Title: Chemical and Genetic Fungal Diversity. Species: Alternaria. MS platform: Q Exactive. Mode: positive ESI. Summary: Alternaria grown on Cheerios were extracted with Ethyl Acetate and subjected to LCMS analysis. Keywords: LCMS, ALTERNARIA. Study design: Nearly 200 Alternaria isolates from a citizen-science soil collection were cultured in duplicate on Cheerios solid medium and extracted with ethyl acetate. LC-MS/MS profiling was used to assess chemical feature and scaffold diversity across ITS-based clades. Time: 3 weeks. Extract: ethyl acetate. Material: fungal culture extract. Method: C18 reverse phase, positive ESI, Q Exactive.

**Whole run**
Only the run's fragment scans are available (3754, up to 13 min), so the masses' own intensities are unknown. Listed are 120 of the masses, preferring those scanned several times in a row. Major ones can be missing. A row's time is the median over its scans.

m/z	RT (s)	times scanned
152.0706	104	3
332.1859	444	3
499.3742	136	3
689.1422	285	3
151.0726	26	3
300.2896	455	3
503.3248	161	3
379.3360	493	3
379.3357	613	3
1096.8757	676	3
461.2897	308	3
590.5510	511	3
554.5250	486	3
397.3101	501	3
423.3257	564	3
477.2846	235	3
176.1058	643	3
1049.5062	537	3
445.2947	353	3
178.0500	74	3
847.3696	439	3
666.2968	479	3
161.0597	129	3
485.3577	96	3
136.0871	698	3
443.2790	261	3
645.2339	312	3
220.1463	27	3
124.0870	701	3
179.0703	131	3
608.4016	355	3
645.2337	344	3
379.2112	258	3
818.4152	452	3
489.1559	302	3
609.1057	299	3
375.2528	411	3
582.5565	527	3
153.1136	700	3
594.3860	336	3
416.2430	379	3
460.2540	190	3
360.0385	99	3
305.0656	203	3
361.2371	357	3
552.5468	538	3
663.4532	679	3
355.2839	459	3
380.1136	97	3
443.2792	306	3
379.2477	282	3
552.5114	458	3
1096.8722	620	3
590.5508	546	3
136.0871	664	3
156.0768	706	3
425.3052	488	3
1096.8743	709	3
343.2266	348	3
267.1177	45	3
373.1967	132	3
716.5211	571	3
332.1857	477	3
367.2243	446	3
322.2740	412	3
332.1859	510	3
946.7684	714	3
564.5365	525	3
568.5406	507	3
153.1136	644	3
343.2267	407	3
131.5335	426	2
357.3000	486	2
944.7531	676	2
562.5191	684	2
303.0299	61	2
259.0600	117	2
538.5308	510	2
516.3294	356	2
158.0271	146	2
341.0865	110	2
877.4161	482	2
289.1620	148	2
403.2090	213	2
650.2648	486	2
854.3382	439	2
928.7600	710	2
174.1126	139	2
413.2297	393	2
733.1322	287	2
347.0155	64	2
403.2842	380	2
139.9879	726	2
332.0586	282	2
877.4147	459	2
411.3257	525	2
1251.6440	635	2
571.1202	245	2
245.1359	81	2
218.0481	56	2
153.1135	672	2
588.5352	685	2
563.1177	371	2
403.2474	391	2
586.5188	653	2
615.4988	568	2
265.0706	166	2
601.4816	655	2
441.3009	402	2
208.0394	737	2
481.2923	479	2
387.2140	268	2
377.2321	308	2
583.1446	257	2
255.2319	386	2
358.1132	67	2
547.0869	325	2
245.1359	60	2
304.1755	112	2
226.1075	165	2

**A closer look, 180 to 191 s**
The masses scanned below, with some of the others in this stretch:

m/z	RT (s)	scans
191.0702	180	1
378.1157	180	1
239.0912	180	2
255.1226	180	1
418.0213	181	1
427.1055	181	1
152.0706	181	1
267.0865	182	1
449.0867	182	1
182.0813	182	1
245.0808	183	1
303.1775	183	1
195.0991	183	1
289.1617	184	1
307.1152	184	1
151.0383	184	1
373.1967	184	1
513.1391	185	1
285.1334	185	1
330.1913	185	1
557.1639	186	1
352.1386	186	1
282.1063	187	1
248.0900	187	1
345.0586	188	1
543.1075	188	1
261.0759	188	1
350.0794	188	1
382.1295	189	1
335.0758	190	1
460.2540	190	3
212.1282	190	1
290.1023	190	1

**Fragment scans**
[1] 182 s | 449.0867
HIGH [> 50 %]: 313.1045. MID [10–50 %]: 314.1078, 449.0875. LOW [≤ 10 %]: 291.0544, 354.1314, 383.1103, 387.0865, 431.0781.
Tentatively Cyclosulfoxicurvularin, CC1CCCC2C(C(=O)c3c(O)cc(O)cc3CC(=O)O1)C(O)(C(=O)O)C[S+]2[O-] (C19H22O9S, [M+Na]+). (p = 0.68).
Peak assignments: m/z 313.1045 C16H18NaO5+ | m/z 449.0875 precursor
Structure candidates for C19H22O9S [M+Na]+, most likely first: Cyclosulfoxicurvularin, CC1CCCC2C(C(=O)c3c(O)cc(O)cc3CC(=O)O1)C(O)(C(=O)O)C[S+]2[O-] (0.68) | CC1CCCC(S(=O)CC(=O)C(=O)O)CC(=O)c2c(O)cc(O)cc2CC(=O)O1 (in silico) (0.03) | something else (0.29)

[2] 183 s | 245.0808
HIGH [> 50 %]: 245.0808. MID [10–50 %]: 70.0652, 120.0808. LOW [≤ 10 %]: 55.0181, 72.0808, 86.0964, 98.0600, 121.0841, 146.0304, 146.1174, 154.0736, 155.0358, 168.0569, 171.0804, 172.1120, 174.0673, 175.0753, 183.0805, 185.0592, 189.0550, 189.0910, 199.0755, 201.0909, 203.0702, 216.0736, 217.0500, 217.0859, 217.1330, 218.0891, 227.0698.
Precursor loses H2O to 227.0698, CO to 217.0859, CH2O2 to 199.0755. Low-mass fragments fit 98.0600 C5H8NO+, 70.0652 C4H8N+. Often a marker: 70.0652 (proline immonium); isomers are possible. Formula: undetermined. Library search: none.

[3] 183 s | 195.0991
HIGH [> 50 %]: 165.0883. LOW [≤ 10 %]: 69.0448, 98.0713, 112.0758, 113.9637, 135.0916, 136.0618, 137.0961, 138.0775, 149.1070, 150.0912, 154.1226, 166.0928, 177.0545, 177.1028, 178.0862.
Tentative composition C7H11N6O+. May be an in-source fragment. (p = 0.90).
Peak assignments: m/z 69.0448 C3H5N2+ | m/z 165.0883 C6H9N6+

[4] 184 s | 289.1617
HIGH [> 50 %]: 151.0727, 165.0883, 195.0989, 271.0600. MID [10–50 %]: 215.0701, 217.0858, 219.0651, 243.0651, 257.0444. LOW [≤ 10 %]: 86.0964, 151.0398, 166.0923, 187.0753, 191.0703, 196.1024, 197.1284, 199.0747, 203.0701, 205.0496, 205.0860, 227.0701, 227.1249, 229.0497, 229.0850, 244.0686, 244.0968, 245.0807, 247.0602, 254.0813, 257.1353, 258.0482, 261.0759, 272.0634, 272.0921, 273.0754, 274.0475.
Tentative composition C10H21N6O4+. A better scan would help confirm this.

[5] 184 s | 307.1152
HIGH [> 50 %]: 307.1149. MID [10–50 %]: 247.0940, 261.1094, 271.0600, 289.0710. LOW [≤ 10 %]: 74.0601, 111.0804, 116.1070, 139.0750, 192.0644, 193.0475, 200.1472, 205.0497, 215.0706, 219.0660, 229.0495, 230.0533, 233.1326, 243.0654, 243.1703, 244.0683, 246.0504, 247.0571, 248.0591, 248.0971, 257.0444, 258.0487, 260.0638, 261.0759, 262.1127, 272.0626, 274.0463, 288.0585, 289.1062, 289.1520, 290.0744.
Ion C14H20NaO6+, likely [M+Na]+ of C14H20O6; structure open.

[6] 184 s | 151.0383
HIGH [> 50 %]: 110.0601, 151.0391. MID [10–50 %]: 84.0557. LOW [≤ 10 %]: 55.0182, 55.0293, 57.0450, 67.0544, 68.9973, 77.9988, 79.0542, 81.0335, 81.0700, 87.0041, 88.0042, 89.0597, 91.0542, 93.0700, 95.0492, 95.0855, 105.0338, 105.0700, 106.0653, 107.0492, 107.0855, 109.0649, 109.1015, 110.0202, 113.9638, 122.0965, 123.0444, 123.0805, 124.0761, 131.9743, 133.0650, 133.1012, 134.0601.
Tentative composition C8H7O3+. The call may need more than this one scan.

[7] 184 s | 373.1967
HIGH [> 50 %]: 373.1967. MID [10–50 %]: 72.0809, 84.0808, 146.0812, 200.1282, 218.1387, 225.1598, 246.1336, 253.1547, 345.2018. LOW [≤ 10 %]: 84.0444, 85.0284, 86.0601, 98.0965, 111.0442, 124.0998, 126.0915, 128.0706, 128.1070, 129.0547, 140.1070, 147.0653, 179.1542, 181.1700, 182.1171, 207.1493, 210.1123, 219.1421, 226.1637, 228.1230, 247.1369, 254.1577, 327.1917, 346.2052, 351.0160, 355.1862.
Ion C17H29N2O7+, likely [M+H]+ of C17H28N2O7; structure open. (p = 0.85).
Peak assignments: m/z 72.0809 C4H10N+ | m/z 84.0444 C4H6NO+ | m/z 84.0808 C5H10N+ | m/z 86.0601 C4H8NO+ | m/z 98.0965 C6H12N+ | m/z 128.0706 C6H10NO2+ | m/z 128.1070 C7H14NO+ | m/z 129.0547 C6H9O3+ | m/z 146.0812 C6H12NO3+ | m/z 147.0653 C6H11O4+ | m/z 179.1542 C11H19N2+ | m/z 181.1700 C11H21N2+ | m/z 200.1282 C10H18NO3+ | m/z 207.1493 C12H19N2O+ | m/z 218.1387 C10H20NO4+ | m/z 225.1598 C12H21N2O2+ | m/z 228.1230 C11H18NO4+ | m/z 246.1336 C11H20NO5+ | m/z 253.1547 C13H21N2O3+ | m/z 327.1917 C16H27N2O5+ | m/z 345.2018 C16H29N2O6+ | m/z 355.1862 C17H27N2O6+ | m/z 373.1967 precursor

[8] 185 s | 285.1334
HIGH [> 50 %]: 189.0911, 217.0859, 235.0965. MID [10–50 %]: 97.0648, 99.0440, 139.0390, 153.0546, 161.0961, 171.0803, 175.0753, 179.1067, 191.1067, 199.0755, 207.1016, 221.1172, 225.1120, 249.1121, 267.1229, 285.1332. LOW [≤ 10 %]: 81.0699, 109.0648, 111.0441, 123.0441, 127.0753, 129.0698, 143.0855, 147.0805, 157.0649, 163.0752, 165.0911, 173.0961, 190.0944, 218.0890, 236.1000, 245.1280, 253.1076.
Elutes with scan 5, and together they fit one molecule, C14H20O6, as [M+Na]+ there and [M+H]+ here. That would make the ion C14H21O6+.
Peak assignments: m/z 81.0699 C6H9+ | m/z 97.0648 C6H9O+ | m/z 99.0440 C5H7O2+ | m/z 109.0648 C7H9O+ | m/z 111.0441 C6H7O2+ | m/z 123.0441 C7H7O2+ | m/z 129.0698 C10H9+ | m/z 139.0390 C7H7O3+ | m/z 143.0855 C11H11+ | m/z 147.0805 C10H11O+ | m/z 153.0546 C8H9O3+ | m/z 157.0649 C11H9O+ | m/z 161.0961 C11H13O+ | m/z 165.0911 C10H13O2+ | m/z 171.0803 C12H11O+ | m/z 173.0961 C12H13O+ | m/z 175.0753 C11H11O2+ | m/z 179.1067 C11H15O2+ | m/z 189.0911 C12H13O2+ | m/z 191.1067 C12H15O2+ | m/z 199.0755 C13H11O2+ | m/z 207.1016 C12H15O3+ | m/z 217.0859 C13H13O3+ | m/z 221.1172 C13H17O3+ | m/z 225.1120 C12H17O4+ | m/z 235.0965 C13H15O4+ | m/z 249.1121 C14H17O4+ | m/z 253.1076 C13H17O5+ | m/z 267.1229 C14H19O5+ | m/z 285.1332 precursor

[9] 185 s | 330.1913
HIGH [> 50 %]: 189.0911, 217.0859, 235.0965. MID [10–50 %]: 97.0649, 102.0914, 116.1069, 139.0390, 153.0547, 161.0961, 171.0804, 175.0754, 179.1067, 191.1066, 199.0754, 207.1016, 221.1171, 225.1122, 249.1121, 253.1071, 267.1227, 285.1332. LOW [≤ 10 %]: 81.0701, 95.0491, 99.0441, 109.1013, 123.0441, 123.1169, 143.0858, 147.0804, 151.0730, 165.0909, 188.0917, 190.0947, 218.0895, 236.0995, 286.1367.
Ion C16H28NO6+, likely [M+NH4]+ of C16H24O6; structure open. (p = 0.94).
Peak assignments: m/z 81.0701 C6H9+ | m/z 95.0491 C6H7O+ | m/z 97.0649 C6H9O+ | m/z 99.0441 C5H7O2+ | m/z 109.1013 C8H13+ | m/z 123.0441 C7H7O2+ | m/z 123.1169 C9H15+ | m/z 139.0390 C7H7O3+ | m/z 143.0858 C11H11+ | m/z 147.0804 C10H11O+ | m/z 153.0547 C8H9O3+ | m/z 161.0961 C11H13O+ | m/z 165.0909 C10H13O2+ | m/z 171.0804 C12H11O+ | m/z 175.0754 C11H11O2+ | m/z 179.1067 C11H15O2+ | m/z 188.0917 C8H14NO4+ | m/z 199.0754 C13H11O2+ | m/z 217.0859 C13H13O3+ | m/z 221.1171 C13H17O3+ | m/z 225.1122 C12H17O4+ | m/z 235.0965 C13H15O4+ | m/z 249.1121 C14H17O4+ | m/z 253.1071 C13H17O5+ | m/z 267.1227 C14H19O5+ | m/z 285.1332 C14H21O6+

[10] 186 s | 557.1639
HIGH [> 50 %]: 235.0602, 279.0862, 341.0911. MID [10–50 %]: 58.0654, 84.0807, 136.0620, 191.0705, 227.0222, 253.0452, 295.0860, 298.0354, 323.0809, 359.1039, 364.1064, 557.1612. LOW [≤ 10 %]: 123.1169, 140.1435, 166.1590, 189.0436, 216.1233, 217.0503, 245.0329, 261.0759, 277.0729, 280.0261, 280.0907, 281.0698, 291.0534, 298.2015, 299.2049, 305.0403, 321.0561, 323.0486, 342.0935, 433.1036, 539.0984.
Possibly a dimer of the ion at 279.0862. Low-mass fragments fit 140.1435 C9H18N+, 136.0620 C5H6N5+, 123.1169 C9H15+, 84.0807 C5H10N+, 58.0654 C3H8N+. Often a marker: 136.0620 (protonated adenine); isomers are possible. Formula: undetermined. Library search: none.

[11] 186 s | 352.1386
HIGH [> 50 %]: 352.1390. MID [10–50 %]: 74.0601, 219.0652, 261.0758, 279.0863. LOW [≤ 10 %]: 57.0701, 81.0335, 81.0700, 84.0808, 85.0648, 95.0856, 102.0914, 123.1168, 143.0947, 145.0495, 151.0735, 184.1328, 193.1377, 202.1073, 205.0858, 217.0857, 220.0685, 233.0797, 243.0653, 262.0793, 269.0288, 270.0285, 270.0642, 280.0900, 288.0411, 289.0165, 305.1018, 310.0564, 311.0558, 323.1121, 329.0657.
Ion C17H22NO7+, likely [M+H]+ of C17H21NO7; structure open. A better scan would help confirm this. (p = 0.79).
Peak assignments: m/z 74.0601 C3H8NO+ | m/z 81.0700 C6H9+ | m/z 84.0808 C5H10N+ | m/z 102.0914 C5H12NO+ | m/z 123.1168 C9H15+ | m/z 145.0495 C6H9O4+ | m/z 202.1073 C9H16NO4+ | m/z 205.0858 C12H13O3+ | m/z 217.0857 C13H13O3+ | m/z 219.0652 C12H11O4+ | m/z 243.0653 C14H11O4+ | m/z 261.0758 C14H13O5+ | m/z 279.0863 C14H15O6+ | m/z 305.1018 C16H17O6+ | m/z 352.1390 precursor

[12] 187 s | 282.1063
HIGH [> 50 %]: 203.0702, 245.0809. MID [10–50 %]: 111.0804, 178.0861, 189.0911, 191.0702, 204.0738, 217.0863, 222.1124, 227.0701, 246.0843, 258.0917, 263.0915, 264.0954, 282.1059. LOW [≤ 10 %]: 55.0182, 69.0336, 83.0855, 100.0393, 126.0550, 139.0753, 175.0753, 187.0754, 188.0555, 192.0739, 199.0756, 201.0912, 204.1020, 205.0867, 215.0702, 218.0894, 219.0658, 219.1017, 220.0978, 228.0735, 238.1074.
Low-mass fragments fit 69.0336 C4H5O+. Formula: undetermined. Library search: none.

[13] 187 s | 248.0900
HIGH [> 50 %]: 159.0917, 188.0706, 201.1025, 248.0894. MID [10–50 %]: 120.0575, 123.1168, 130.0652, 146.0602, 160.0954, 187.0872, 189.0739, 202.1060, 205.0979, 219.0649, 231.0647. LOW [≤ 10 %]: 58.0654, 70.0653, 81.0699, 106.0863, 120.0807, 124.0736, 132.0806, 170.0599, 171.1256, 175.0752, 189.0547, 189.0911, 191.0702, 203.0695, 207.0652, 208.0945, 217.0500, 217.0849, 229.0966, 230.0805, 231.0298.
Tentative composition C11H15NNaO4+. A better scan would help confirm this.

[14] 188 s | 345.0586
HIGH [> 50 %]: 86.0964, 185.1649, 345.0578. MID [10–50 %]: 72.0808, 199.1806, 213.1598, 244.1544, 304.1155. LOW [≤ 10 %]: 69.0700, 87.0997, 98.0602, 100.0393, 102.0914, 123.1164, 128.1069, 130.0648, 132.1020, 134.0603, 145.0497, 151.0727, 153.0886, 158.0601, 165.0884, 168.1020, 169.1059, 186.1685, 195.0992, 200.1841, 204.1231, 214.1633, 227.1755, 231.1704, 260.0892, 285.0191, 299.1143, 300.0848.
Low-mass fragments fit 86.0964 C5H12N+, 72.0808 C4H10N+. Often a marker: 86.0964 (leucine or isoleucine immonium); isomers are possible. Formula: undetermined. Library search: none.

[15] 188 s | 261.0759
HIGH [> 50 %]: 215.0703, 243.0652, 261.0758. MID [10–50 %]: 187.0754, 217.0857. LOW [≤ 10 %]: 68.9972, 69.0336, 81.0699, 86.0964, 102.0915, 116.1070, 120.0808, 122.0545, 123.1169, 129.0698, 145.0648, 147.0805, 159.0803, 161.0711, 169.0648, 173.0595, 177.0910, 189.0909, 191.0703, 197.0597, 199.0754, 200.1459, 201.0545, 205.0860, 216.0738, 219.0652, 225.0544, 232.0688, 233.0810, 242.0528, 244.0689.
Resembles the [M+H]+ spectrum of (R)Semivioxanthin (COc1cc(O)c2c(O)c3c(cc2c1)CC(C)OC3=O, m/z 275.0914); the precursor differs by -CH2. So [M+H]+ of C14H12O5. The scaffold is a hypothesis.
Peak assignments: m/z 169.0648 C12H9O+ | m/z 187.0754 C12H11O2+ | m/z 191.0703 C11H11O3+ | m/z 197.0597 C13H9O2+ | m/z 205.0860 C12H13O3+ | m/z 215.0703 C13H11O3+ | m/z 225.0544 C14H9O3+ | m/z 233.0810 C13H13O4+ | m/z 243.0652 C14H11O4+ | m/z 261.0758 precursor

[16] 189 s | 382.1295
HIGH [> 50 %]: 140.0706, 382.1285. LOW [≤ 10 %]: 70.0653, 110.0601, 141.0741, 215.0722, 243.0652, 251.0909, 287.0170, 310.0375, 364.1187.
Tentative formulas, best first: C21H20NO6+, score 0.66. Top candidate: [M+H]+ of C21H19NO6. If C21H20NO6+: fragment formulas: 243.0652 C14H11O4+, 140.0706 C7H10NO2+. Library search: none.

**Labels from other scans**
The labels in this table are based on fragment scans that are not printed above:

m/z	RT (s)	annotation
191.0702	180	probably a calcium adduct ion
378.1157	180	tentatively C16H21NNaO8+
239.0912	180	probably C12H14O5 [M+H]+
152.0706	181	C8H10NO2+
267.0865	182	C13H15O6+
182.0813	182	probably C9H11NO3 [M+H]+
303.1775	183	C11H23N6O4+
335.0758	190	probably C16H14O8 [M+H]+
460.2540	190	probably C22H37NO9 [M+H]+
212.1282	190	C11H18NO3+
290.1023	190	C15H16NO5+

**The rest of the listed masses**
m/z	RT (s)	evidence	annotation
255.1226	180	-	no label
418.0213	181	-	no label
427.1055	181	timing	probably [M+H]+ of the molecule that gives 449.0867 (tentatively Cyclosulfoxicurvularin)
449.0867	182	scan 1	tentatively Cyclosulfoxicurvularin, C19H22O9S [M+Na]+
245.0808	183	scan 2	no label
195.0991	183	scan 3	tentatively C7H11N6O+
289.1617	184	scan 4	tentatively C10H21N6O4+
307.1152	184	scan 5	probably C14H20O6 [M+Na]+
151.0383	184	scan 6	tentatively C8H7O3+
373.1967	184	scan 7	probably C17H28N2O7 [M+H]+
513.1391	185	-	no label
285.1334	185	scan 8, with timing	probably [M+H]+ of the molecule that gives 307.1152 (C14H20O6)
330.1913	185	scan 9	probably C16H24O6 [M+NH4]+
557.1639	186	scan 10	no label
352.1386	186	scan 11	probably C17H21NO7 [M+H]+
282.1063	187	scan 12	no label
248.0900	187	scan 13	tentatively C11H15NNaO4+
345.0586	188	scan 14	no label
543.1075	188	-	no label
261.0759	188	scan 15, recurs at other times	probably C14H12O5 [M+H]+ (perhaps background, or a peak's tail)
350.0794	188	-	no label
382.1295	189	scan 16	no label

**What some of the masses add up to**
- At 182 s, 2 masses probably come from one molecule, tentatively Cyclosulfoxicurvularin (C19H22O9S): 449.0867 [M+Na]+ and 427.1055 [M+H]+.
- At 184 s, 2 masses probably come from one molecule, C14H20O6: 307.1152 [M+Na]+ and 285.1334 [M+H]+.